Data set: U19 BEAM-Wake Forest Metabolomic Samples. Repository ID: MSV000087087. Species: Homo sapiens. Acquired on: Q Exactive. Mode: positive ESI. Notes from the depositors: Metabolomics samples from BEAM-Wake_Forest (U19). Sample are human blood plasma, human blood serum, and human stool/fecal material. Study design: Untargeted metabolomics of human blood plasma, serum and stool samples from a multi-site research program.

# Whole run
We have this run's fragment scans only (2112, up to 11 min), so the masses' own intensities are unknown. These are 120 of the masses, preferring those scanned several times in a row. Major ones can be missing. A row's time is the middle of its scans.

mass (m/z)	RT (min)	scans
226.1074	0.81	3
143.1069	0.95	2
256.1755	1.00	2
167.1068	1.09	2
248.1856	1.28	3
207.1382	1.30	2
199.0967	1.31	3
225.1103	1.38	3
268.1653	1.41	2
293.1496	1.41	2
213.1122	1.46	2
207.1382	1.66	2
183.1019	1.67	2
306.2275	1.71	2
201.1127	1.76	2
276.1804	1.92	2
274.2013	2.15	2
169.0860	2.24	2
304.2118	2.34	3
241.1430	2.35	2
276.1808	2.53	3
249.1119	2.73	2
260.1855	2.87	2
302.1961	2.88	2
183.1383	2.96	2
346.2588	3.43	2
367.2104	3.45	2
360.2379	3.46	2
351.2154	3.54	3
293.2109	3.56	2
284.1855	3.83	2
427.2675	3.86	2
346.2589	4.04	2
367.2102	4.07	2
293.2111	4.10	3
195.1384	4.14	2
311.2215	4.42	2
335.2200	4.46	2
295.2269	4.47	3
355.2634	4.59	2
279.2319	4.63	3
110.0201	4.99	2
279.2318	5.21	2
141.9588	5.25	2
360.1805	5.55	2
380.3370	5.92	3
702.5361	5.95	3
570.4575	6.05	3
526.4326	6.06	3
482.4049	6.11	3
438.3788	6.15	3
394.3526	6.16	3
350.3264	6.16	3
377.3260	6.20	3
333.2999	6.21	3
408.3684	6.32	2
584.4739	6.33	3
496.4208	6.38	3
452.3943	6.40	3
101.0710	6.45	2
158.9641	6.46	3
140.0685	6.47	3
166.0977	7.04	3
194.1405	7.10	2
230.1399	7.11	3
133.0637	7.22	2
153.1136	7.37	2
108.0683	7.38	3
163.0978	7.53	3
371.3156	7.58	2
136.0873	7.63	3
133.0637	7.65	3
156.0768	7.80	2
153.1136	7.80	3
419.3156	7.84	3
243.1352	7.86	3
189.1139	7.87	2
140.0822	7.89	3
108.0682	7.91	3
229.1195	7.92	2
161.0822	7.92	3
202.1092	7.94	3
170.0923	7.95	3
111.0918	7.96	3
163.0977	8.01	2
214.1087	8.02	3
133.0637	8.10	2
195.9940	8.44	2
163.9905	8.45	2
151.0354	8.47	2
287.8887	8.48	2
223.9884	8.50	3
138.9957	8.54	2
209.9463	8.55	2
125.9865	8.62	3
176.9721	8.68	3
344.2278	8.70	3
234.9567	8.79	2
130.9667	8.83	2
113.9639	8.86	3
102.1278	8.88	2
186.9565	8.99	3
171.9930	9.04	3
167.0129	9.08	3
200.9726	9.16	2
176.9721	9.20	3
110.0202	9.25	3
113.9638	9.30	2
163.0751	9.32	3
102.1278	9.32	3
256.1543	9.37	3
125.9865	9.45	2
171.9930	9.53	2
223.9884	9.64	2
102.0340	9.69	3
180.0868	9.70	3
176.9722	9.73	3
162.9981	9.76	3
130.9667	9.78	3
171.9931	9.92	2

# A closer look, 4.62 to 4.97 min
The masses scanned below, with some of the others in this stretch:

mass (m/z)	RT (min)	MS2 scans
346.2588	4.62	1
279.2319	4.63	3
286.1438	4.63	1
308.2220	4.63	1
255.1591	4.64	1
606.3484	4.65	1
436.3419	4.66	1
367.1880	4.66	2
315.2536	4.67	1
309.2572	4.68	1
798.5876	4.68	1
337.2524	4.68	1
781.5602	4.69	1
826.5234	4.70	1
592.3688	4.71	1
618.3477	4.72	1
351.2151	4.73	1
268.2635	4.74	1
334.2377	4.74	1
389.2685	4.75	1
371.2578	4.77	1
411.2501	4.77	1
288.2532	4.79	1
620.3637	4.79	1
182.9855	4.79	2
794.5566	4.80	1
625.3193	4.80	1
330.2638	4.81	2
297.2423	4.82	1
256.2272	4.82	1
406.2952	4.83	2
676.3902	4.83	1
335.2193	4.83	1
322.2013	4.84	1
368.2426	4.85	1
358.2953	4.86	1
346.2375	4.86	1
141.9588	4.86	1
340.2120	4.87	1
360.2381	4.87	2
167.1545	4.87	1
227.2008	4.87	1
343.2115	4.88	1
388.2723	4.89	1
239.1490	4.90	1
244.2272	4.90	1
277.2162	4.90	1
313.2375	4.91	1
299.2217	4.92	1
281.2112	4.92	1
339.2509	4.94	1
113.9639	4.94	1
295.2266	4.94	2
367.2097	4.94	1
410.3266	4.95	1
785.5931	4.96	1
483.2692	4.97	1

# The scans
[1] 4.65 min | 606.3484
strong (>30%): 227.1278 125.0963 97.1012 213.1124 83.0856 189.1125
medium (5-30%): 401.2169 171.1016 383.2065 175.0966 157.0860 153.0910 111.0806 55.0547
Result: Ion formula probably C29H52NO12+.
Peaks: 55.0547 C4H7+; 83.0856 C6H11+; 97.1012 C7H13+; 111.0806 C7H11O+; 125.0963 C8H13O+; 153.0910 C9H13O2+; 157.0860 C8H13O3+; 171.1016 C9H15O3+; 175.0966 C8H15O4+; 189.1125 C9H17O4+; 213.1124 C11H17O4+; 227.1278 C12H19O4+; 383.2065 C20H31O7+; 401.2169 C20H33O8+

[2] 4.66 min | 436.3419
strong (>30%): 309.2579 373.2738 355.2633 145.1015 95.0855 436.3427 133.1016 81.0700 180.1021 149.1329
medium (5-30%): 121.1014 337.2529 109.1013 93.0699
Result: Ion formula C26H46NO4+; adduct and structure open. Likely class: Steroids and steroid derivatives.
Peaks: 81.0700 C6H9+; 93.0699 C7H9+; 95.0855 C7H11+; 109.1013 C8H13+; 121.1014 C9H13+; 133.1016 C10H13+; 145.1015 C11H13+; 149.1329 C11H17+; 180.1021 C10H14NO2+; 309.2579 C23H33+; 337.2529 C24H33O+; 355.2633 C24H35O2+; 373.2738 C24H37O3+; 436.3427 C26H46NO4+ precursor

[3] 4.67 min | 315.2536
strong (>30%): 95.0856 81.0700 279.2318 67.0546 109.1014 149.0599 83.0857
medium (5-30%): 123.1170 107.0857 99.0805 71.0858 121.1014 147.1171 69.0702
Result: Likely formula C18H34O4 ([M+H]+, ion C18H35O4+). Likely class: Fatty Acyls.
Peaks: 67.0546 C5H7+; 69.0702 C5H9+; 71.0858 C5H11+; 81.0700 C6H9+; 83.0857 C6H11+; 95.0856 C7H11+; 99.0805 C6H11O+; 107.0857 C8H11+; 109.1014 C8H13+; 121.1014 C9H13+; 123.1170 C9H15+; 147.1171 C11H15+; 279.2318 C18H31O2+ (2 H2O lost)

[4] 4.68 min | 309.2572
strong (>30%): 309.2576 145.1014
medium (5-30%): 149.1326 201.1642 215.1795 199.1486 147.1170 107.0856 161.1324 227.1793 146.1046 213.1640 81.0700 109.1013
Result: Ion formula probably C23H33+. May be an in-source fragment.
Peaks: 81.0700 C6H9+; 107.0856 C8H11+; 109.1013 C8H13+; 145.1014 C11H13+; 147.1170 C11H15+; 149.1326 C11H17+; 161.1324 C12H17+; 199.1486 C15H19+; 201.1642 C15H21+; 213.1640 C16H21+ (C7H12 lost); 215.1795 C16H23+ (C7H10 lost); 227.1793 C17H23+ (C6H10 lost); 309.2576 C23H33+ precursor

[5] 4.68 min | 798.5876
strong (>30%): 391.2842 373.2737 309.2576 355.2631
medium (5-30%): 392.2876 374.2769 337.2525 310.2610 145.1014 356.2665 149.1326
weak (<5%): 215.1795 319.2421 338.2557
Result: [2M+NH4]+ of C24H38O4; probably 12-Ketolithocholic acid, CC(CCC(=O)O)C1CCC2C3CCC4CC(O)CCC4(C)C3CC(=O)C12C or a near isomer. Likely class: Steroids and steroid derivatives. This ion alone may not settle the call.
Peaks: 145.1014 C11H13+; 149.1326 C11H17+; 215.1795 C16H23+; 309.2576 C23H33+; 337.2525 C24H33O+; 355.2631 C24H35O2+; 373.2737 C24H37O3+; 391.2842 C24H39O4+

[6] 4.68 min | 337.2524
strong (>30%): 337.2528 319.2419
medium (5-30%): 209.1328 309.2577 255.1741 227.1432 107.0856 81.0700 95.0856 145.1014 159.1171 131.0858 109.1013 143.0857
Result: Ion formula C24H33O+; adduct and structure open.
Peaks: 81.0700 C6H9+; 95.0856 C7H11+; 107.0856 C8H11+; 109.1013 C8H13+; 131.0858 C10H11+; 143.0857 C11H11+; 145.1014 C11H13+; 159.1171 C12H15+; 209.1328 C16H17+; 227.1432 C16H19O+; 255.1741 C18H23O+ (C6H10 lost); 309.2577 C23H33+ (CO lost); 319.2419 C24H31+ (H2O lost); 337.2528 C24H33O+ precursor

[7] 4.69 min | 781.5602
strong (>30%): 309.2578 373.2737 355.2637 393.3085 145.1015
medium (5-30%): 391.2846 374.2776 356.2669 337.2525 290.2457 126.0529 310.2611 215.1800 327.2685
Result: Elutes with scan 5, and together they fit one molecule, C24H38O4, as [2M+NH4]+ there and [2M+H]+ here. So this ion is probably C48H77O8+.
Peaks: 145.1015 C11H13+; 215.1800 C16H23+; 309.2578 C23H33+; 327.2685 C23H35O+; 337.2525 C24H33O+; 355.2637 C24H35O2+; 373.2737 C24H37O3+; 391.2846 C24H39O4+

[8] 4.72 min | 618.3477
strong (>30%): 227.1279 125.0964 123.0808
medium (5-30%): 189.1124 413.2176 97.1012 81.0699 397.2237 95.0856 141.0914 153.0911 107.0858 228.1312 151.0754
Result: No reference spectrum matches. Ranked ion formulas (unconfirmed): C30H52NO12+, score 0.66. If C30H52NO12+: fragment formulas: 413.2176 C21H33O8+, 397.2237 C21H33O7+, 227.1279 C12H19O4+, 189.1124 C9H17O4+, 153.0911 C9H13O2+, 151.0754 C9H11O2+, 141.0914 C8H13O2+, 125.0964 C8H13O+, 123.0808 C8H11O+, 107.0858 C8H11+, 97.1012 C7H13+, 95.0856 C7H11+, 81.0699 C6H9+.

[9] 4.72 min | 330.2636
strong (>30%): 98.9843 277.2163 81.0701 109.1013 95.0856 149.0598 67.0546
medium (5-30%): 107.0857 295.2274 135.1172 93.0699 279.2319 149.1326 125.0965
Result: Likely formula C18H32O4 ([M+NH4]+, ion C18H36NO4+).
Peaks: 67.0546 C5H7+; 81.0701 C6H9+; 93.0699 C7H9+; 95.0856 C7H11+; 107.0857 C8H11+; 109.1013 C8H13+; 125.0965 C8H13O+; 135.1172 C10H15+; 149.0598 C9H9O2+; 149.1326 C11H17+; 277.2163 C18H29O2+ (2 H2O + NH3 lost); 295.2274 C18H31O3+ (H2O + NH3 lost)

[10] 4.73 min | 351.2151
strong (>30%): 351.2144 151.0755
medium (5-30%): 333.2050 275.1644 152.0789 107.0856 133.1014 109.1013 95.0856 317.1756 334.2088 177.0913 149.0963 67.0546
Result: Ion formula probably C18H32NaO5+. This ion alone may not settle the call.
Peaks: 67.0546 C5H7+; 95.0856 C7H11+; 107.0856 C8H11+; 109.1013 C8H13+; 133.1014 C10H13+; 149.0963 C10H13O+; 151.0755 C9H11O2+; 177.0913 C11H13O2+; 333.2050 C18H30NaO4+ (H2O lost); 351.2144 C18H32NaO5+ precursor

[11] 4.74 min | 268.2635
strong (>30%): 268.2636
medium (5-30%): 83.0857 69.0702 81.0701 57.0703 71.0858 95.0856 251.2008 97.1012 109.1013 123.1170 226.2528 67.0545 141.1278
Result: Ion formula C17H34NO+; adduct and structure open.
Peaks: 57.0703 C4H9+; 67.0545 C5H7+; 69.0702 C5H9+; 71.0858 C5H11+; 81.0701 C6H9+; 83.0857 C6H11+; 95.0856 C7H11+; 97.1012 C7H13+; 109.1013 C8H13+; 123.1170 C9H15+; 141.1278 C9H17O+; 226.2528 C15H32N+ (C2H2O lost); 268.2636 C17H34NO+ precursor

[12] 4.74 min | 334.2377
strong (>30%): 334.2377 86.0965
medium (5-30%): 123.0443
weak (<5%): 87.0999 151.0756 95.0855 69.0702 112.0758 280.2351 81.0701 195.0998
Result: Likely formula C20H31NO3 ([M+H]+, ion C20H32NO3+). Likely class: Piperidines.
Possible structures for C20H31NO3 [M+H]+ (probability): O=C(CCCCCCCCc1ccc(O)c(O)c1)N1CCCCC1 (in silico) 22%; none of these 78%
Peaks: 86.0965 C5H12N+; 123.0443 C7H7O2+; 151.0756 C9H11O2+; 334.2377 C20H32NO3+ precursor

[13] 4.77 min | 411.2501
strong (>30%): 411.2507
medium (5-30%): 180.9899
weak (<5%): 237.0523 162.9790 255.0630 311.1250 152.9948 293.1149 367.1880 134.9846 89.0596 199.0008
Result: Likely formula C24H36O4 ([M+Na]+, ion C24H36NaO4+). Likely class: Steroids and steroid derivatives. This ion alone may not settle the call.
Peaks: 255.0630 C13H12NaO4+; 311.1250 C17H20NaO4+; 367.1880 C21H28NaO4+ (C3H8 lost); 411.2507 C24H36NaO4+ precursor

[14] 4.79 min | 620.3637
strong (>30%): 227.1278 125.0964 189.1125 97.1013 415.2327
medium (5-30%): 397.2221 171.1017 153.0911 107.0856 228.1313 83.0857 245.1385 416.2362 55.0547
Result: Ion formula probably C30H54NO12+.
Peaks: 55.0547 C4H7+; 83.0857 C6H11+; 97.1013 C7H13+; 107.0856 C8H11+; 125.0964 C8H13O+; 153.0911 C9H13O2+; 171.1017 C9H15O3+; 189.1125 C9H17O4+; 227.1278 C12H19O4+; 245.1385 C12H21O5+; 397.2221 C21H33O7+; 415.2327 C21H35O8+

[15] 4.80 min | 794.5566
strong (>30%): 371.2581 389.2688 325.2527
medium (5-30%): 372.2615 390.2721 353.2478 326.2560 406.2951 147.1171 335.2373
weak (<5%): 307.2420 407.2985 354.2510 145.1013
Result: Likely formula C24H36O4 ([2M+NH4]+, ion C48H76NO8+). Likely class: Steroids and steroid derivatives. This ion alone may not settle the call.
Peaks: 147.1171 C11H15+; 307.2420 C23H31+; 325.2527 C23H33O+; 335.2373 C24H31O+; 353.2478 C24H33O2+; 371.2581 C24H35O3+; 389.2688 C24H37O4+; 406.2951 C24H40NO4+

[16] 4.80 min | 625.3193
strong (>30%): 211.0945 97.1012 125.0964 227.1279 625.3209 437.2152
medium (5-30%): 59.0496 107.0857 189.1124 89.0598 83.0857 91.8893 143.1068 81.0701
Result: Ion formula probably C30H50NaO12+.
Peaks: 59.0496 C3H7O+; 81.0701 C6H9+; 83.0857 C6H11+; 89.0598 C4H9O2+; 97.1012 C7H13+; 107.0857 C8H11+; 125.0964 C8H13O+; 143.1068 C8H15O2+; 189.1124 C9H17O4+; 211.0945 C9H16NaO4+; 227.1279 C12H19O4+; 437.2152 C21H34NaO8+; 625.3209 C30H50NaO12+ precursor

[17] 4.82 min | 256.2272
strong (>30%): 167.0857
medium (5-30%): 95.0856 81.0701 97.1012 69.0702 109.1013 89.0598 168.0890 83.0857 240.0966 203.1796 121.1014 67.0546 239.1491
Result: Likely formula C15H26O2 ([M+NH4]+, ion C15H30NO2+). A better scan would help confirm this.
Peaks: 67.0546 C5H7+; 69.0702 C5H9+; 81.0701 C6H9+; 83.0857 C6H11+; 95.0856 C7H11+; 97.1012 C7H13+; 109.1013 C8H13+; 121.1014 C9H13+; 203.1796 C15H23+ (2 H2O + NH3 lost)

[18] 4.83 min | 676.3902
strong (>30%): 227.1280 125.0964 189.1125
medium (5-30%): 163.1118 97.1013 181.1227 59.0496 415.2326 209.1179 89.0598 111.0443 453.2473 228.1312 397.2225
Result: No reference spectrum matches. Ranked ion formulas (unconfirmed): C33H58NO13+, score 0.69. The first would be C33H54O13 as [M+NH4]+. If C33H58NO13+: fragments: 453.2473 C24H37O8+, 415.2326 C21H35O8+, 397.2225 C21H33O7+, 227.1280 C12H19O4+, 209.1179 C12H17O3+, 189.1125 C9H17O4+, 181.1227 C11H17O2+, 163.1118 C11H15O+, 125.0964 C8H13O+, 111.0443 C6H7O2+, 97.1013 C7H13+, 89.0598 C4H9O2+, 59.0496 C3H7O+.

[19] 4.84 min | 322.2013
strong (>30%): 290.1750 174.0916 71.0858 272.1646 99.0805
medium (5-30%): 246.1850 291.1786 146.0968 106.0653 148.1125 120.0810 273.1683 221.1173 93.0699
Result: Likely formula C18H27NO4 ([M+H]+, ion C18H28NO4+).
Peaks: 71.0858 C5H11+; 93.0699 C7H9+; 99.0805 C6H11O+; 106.0653 C7H8N+; 120.0810 C8H10N+; 146.0968 C10H12N+; 148.1125 C10H14N+; 174.0916 C11H12NO+; 221.1173 C13H17O3+; 246.1850 C16H24NO+ (C2H4O3 lost); 272.1646 C17H22NO2+; 290.1750 C17H24NO3+ (CH4O lost)

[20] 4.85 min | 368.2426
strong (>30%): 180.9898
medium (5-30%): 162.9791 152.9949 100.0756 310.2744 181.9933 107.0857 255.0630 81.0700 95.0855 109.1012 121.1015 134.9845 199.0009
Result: Likely formula C20H30O5 ([M+NH4]+, ion C20H34NO5+). Much of the strong signal is not assigned to this ion.

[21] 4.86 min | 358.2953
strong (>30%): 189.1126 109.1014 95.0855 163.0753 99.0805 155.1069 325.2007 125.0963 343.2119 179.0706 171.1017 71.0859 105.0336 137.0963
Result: Ion formula probably C20H40NO4+.
Peaks: 71.0859 C5H11+; 95.0855 C7H11+; 99.0805 C6H11O+; 105.0336 C7H5O+; 109.1014 C8H13+; 125.0963 C8H13O+; 137.0963 C9H13O+; 155.1069 C9H15O2+; 163.0753 C10H11O2+; 171.1017 C9H15O3+; 189.1126 C9H17O4+

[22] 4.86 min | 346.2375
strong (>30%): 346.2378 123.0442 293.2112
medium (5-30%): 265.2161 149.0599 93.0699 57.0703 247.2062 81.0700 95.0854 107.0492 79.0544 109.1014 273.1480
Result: Likely formula C21H31NO3 ([M+H]+, ion C21H32NO3+).
Possible structures for C21H31NO3 [M+H]+ (probability): CC(C)CNC(=O)C=CC=CCCCCCCc1ccc(O)c(O)c1 (in silico) 11%; none of these 89%
Peaks: 57.0703 C4H9+; 79.0544 C6H7+; 81.0700 C6H9+; 93.0699 C7H9+; 95.0854 C7H11+; 107.0492 C7H7O+; 109.1014 C8H13+; 123.0442 C7H7O2+; 149.0599 C9H9O2+; 247.2062 C17H27O+ (C4H5NO2 lost); 265.2161 C17H29O2+ (C4H3NO lost); 273.1480 C17H21O3+ (C4H11N lost); 293.2112 C18H29O3+ (C3H3N lost); 346.2378 C21H32NO3+ precursor

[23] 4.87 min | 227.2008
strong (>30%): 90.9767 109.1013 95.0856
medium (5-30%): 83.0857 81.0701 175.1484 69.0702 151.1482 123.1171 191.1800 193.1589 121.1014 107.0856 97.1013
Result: Likely formula C14H26O2 ([M+H]+, ion C14H27O2+).
Peaks: 69.0702 C5H9+; 81.0701 C6H9+; 83.0857 C6H11+; 95.0856 C7H11+; 97.1013 C7H13+; 107.0856 C8H11+; 109.1013 C8H13+; 121.1014 C9H13+; 123.1171 C9H15+; 151.1482 C11H19+ (C3H8O2 lost); 175.1484 C13H19+; 191.1800 C14H23+ (2 H2O lost); 193.1589 C13H21O+

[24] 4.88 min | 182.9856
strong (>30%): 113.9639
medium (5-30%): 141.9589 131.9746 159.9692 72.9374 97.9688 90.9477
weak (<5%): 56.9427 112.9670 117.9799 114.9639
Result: Likely inorganic or metal-containing ion.

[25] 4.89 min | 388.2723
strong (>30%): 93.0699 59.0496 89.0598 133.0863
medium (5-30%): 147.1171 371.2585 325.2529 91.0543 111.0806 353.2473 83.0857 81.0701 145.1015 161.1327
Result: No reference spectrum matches. No formula scored well. Small ions: 161.1327 C12H17+, 147.1171 C11H15+, 145.1015 C11H13+, 133.0863 C6H13O3+, 111.0806 C7H11O+, 93.0699 C7H9+, 91.0543 C7H7+, 89.0598 C4H9O2+, 83.0857 C6H11+, 81.0701 C6H9+, 59.0496 C3H7O+.

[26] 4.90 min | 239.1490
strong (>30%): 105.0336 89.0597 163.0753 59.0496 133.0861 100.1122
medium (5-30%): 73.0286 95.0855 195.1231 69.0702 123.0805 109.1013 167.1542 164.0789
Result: [M+H]+ of C10H22O6; a weak lead is pentaethylene glycol, OCCOCCOCCOCCOCCO or something close to it. Likely class: Organooxygen compounds.
Possible structures for C10H22O6 [M+H]+ (probability): pentaethylene glycol, OCCOCCOCCOCCOCCO 26%; none of these 74%
Peaks: 59.0496 C3H7O+; 69.0702 C5H9+; 73.0286 C3H5O2+; 89.0597 C4H9O2+; 95.0855 C7H11+; 105.0336 C7H5O+; 109.1013 C8H13+; 123.0805 C8H11O+; 133.0861 C6H13O3+; 195.1231 C8H19O5+ (C2H4O lost)

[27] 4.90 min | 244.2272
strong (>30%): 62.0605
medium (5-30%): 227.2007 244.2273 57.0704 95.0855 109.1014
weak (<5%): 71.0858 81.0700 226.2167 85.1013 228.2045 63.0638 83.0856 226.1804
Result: N-lauroylethanolamine, C14H29NO2, [M+H]+, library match (level 2). SMILES CCCCCCCCCCCC(=O)NCCO In shorthand, NAE 12:0. Chain isomers are possible. Belongs to Organic nitrogen compounds > Organonitrogen compounds.
Peaks: 57.0704 C4H9+; 62.0605 C2H8NO+; 71.0858 C5H11+; 81.0700 C6H9+; 95.0855 C7H11+; 109.1014 C8H13+; 226.2167 C14H28NO+ (H2O lost); 227.2007 C14H27O2+ (NH3 lost); 244.2273 C14H30NO2+ precursor

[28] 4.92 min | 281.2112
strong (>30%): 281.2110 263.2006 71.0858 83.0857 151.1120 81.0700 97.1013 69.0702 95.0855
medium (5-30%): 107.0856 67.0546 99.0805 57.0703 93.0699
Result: Likely formula C17H28O3 ([M+H]+, ion C17H29O3+).
Possible structures for C17H28O3 [M+H]+ (probability): 5-Pentyl-2-furanoctanoic acid, CCCCCc1ccc(CCCCCCCC(=O)O)o1 34%; none of these 66%
Peaks: 57.0703 C4H9+; 67.0546 C5H7+; 69.0702 C5H9+; 71.0858 C5H11+; 81.0700 C6H9+; 83.0857 C6H11+; 93.0699 C7H9+; 95.0855 C7H11+; 97.1013 C7H13+; 99.0805 C6H11O+; 107.0856 C8H11+; 151.1120 C10H15O+; 263.2006 C17H27O2+ (H2O lost); 281.2110 C17H29O3+ precursor

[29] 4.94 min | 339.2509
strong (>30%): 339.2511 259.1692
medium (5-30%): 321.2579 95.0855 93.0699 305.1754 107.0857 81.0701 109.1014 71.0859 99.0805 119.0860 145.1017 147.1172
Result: Ion formula probably C18H36NaO4+.

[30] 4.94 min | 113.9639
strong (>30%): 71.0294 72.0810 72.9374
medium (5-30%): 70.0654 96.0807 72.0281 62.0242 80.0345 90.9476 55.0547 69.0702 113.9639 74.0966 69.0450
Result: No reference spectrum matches. No formula scored well.

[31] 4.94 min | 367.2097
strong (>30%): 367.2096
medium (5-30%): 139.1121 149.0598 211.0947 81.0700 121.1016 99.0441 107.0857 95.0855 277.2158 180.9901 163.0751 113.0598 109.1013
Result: Ion formula probably C18H32NaO6+. A better scan would help confirm this.
Peaks: 81.0700 C6H9+; 95.0855 C7H11+; 99.0441 C5H7O2+; 107.0857 C8H11+; 109.1013 C8H13+; 113.0598 C6H9O2+; 121.1016 C9H13+; 139.1121 C9H15O+; 149.0598 C9H9O2+; 163.0751 C10H11O2+; 211.0947 C9H16NaO4+; 367.2096 C18H32NaO6+ precursor

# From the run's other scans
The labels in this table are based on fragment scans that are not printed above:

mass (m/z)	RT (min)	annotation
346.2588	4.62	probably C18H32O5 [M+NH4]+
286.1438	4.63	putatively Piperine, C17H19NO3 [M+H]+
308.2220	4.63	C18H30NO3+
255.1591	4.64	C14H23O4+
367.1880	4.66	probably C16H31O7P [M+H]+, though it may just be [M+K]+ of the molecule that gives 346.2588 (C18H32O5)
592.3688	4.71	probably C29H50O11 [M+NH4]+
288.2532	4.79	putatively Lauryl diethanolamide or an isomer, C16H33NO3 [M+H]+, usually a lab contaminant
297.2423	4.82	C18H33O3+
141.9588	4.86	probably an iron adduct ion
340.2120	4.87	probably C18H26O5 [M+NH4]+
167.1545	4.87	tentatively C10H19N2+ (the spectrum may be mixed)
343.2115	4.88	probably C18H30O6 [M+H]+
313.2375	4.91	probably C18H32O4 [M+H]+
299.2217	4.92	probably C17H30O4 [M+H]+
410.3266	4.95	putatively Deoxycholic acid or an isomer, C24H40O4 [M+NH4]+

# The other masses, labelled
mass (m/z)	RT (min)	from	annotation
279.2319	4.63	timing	probably [M+H-2H2O]+ of the molecule that gives 315.2536 (C18H34O4)
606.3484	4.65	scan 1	tentatively C29H52NO12+
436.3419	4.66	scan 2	C26H46NO4+
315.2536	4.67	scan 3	probably C18H34O4 [M+H]+
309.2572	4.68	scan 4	tentatively C23H33+
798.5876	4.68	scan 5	likely 12-Ketolithocholic acid or an isomer, C24H38O4 [2M+NH4]+
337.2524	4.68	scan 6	C24H33O+
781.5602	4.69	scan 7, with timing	probably [2M+H]+ of the molecule that gives 798.5876 (likely 12-Ketolithocholic acid or an isomer)
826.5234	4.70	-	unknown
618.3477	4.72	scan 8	unknown
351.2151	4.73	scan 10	tentatively C18H32NaO5+
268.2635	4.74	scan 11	C17H34NO+
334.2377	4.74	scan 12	probably C20H31NO3 [M+H]+
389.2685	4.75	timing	probably [M+H]+ of the molecule that gives 411.2501 (C24H36O4)
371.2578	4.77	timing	probably [M+H-H2O]+ of the molecule that gives 794.5566 (C24H36O4)
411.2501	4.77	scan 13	probably C24H36O4 [M+Na]+
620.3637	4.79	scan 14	tentatively C30H54NO12+
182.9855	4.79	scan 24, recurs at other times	probably an inorganic or metal-containing ion (perhaps background, or a peak's tail)
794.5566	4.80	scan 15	probably C24H36O4 [2M+NH4]+
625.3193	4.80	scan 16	tentatively C30H50NaO12+
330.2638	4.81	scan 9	probably C18H32O4 [M+NH4]+
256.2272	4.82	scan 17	probably C15H26O2 [M+NH4]+
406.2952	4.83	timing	probably [M+NH4]+ of the molecule that gives 411.2501 (C24H36O4)
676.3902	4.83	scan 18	unknown
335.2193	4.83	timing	probably [M+Na]+ of the molecule that gives 330.2638 (C18H32O4)
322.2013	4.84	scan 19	probably C18H27NO4 [M+H]+
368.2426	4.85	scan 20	probably C20H30O5 [M+NH4]+ (the spectrum may be mixed)
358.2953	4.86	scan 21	tentatively C20H40NO4+
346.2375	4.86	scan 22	probably C21H31NO3 [M+H]+
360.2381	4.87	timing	probably [M+NH4]+ of the molecule that gives 343.2115 (C18H30O6)
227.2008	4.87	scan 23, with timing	probably [M+H-NH3]+ of the molecule that gives 244.2272 (putatively N-lauroylethanolamine or an isomer)
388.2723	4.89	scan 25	unknown
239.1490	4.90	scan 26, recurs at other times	tentatively pentaethylene glycol or an isomer, C10H22O6 [M+H]+, usually a lab contaminant (perhaps background, or a peak's tail)
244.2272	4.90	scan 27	putatively N-lauroylethanolamine or an isomer, C14H29NO2 [M+H]+
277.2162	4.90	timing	probably [M+H-2H2O]+ of the molecule that gives 313.2375 (C18H32O4)
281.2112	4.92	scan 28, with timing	probably [M+H-H2O]+ of the molecule that gives 299.2217 (C17H30O4)
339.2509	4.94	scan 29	tentatively C18H36NaO4+
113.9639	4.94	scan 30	unknown
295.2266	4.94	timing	probably [M+H-H2O]+ of the molecule that gives 313.2375 (C18H32O4)
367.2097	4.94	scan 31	tentatively C18H32NaO6+
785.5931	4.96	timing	probably [2M+H]+ of the molecule that gives 410.3266 (putatively Deoxycholic acid or an isomer)
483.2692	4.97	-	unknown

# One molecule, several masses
- At 4.67 min, 2 masses probably come from one molecule, C18H34O4: 315.2536 [M+H]+ and 279.2319 [M+H-2H2O]+.
- At 4.68 min, 2 masses probably come from one molecule, likely 12-Ketolithocholic acid or an isomer (C24H38O4): 798.5876 [2M+NH4]+ and 781.5602 [2M+H]+.
- At 4.77 min, 3 masses probably come from one molecule, C24H36O4: 411.2501 [M+Na]+, 389.2685 [M+H]+ and 406.2952 [M+NH4]+.
- At 4.80 min, 2 masses probably come from one molecule, C24H36O4: 794.5566 [2M+NH4]+ and 371.2578 [M+H-H2O]+.
- At 4.81 min, 2 masses probably come from one molecule, C18H32O4: 330.2638 [M+NH4]+ and 335.2193 [M+Na]+.
- At 4.88 min, 2 masses probably come from one molecule, C18H30O6: 343.2115 [M+H]+ and 360.2381 [M+NH4]+.
- At 4.90 min, 2 masses probably come from one molecule, putatively N-lauroylethanolamine or an isomer (C14H29NO2): 244.2272 [M+H]+ and 227.2008 [M+H-NH3]+.
- At 4.91 min, 3 masses probably come from one molecule, C18H32O4: 313.2375 [M+H]+, 295.2266 [M+H-H2O]+ and 277.2162 [M+H-2H2O]+.
- At 4.92 min, 2 masses probably come from one molecule, C17H30O4: 299.2217 [M+H]+ and 281.2112 [M+H-H2O]+.
- At 4.95 min, 2 masses probably come from one molecule, putatively Deoxycholic acid or an isomer (C24H40O4): 410.3266 [M+NH4]+ and 785.5931 [2M+H]+.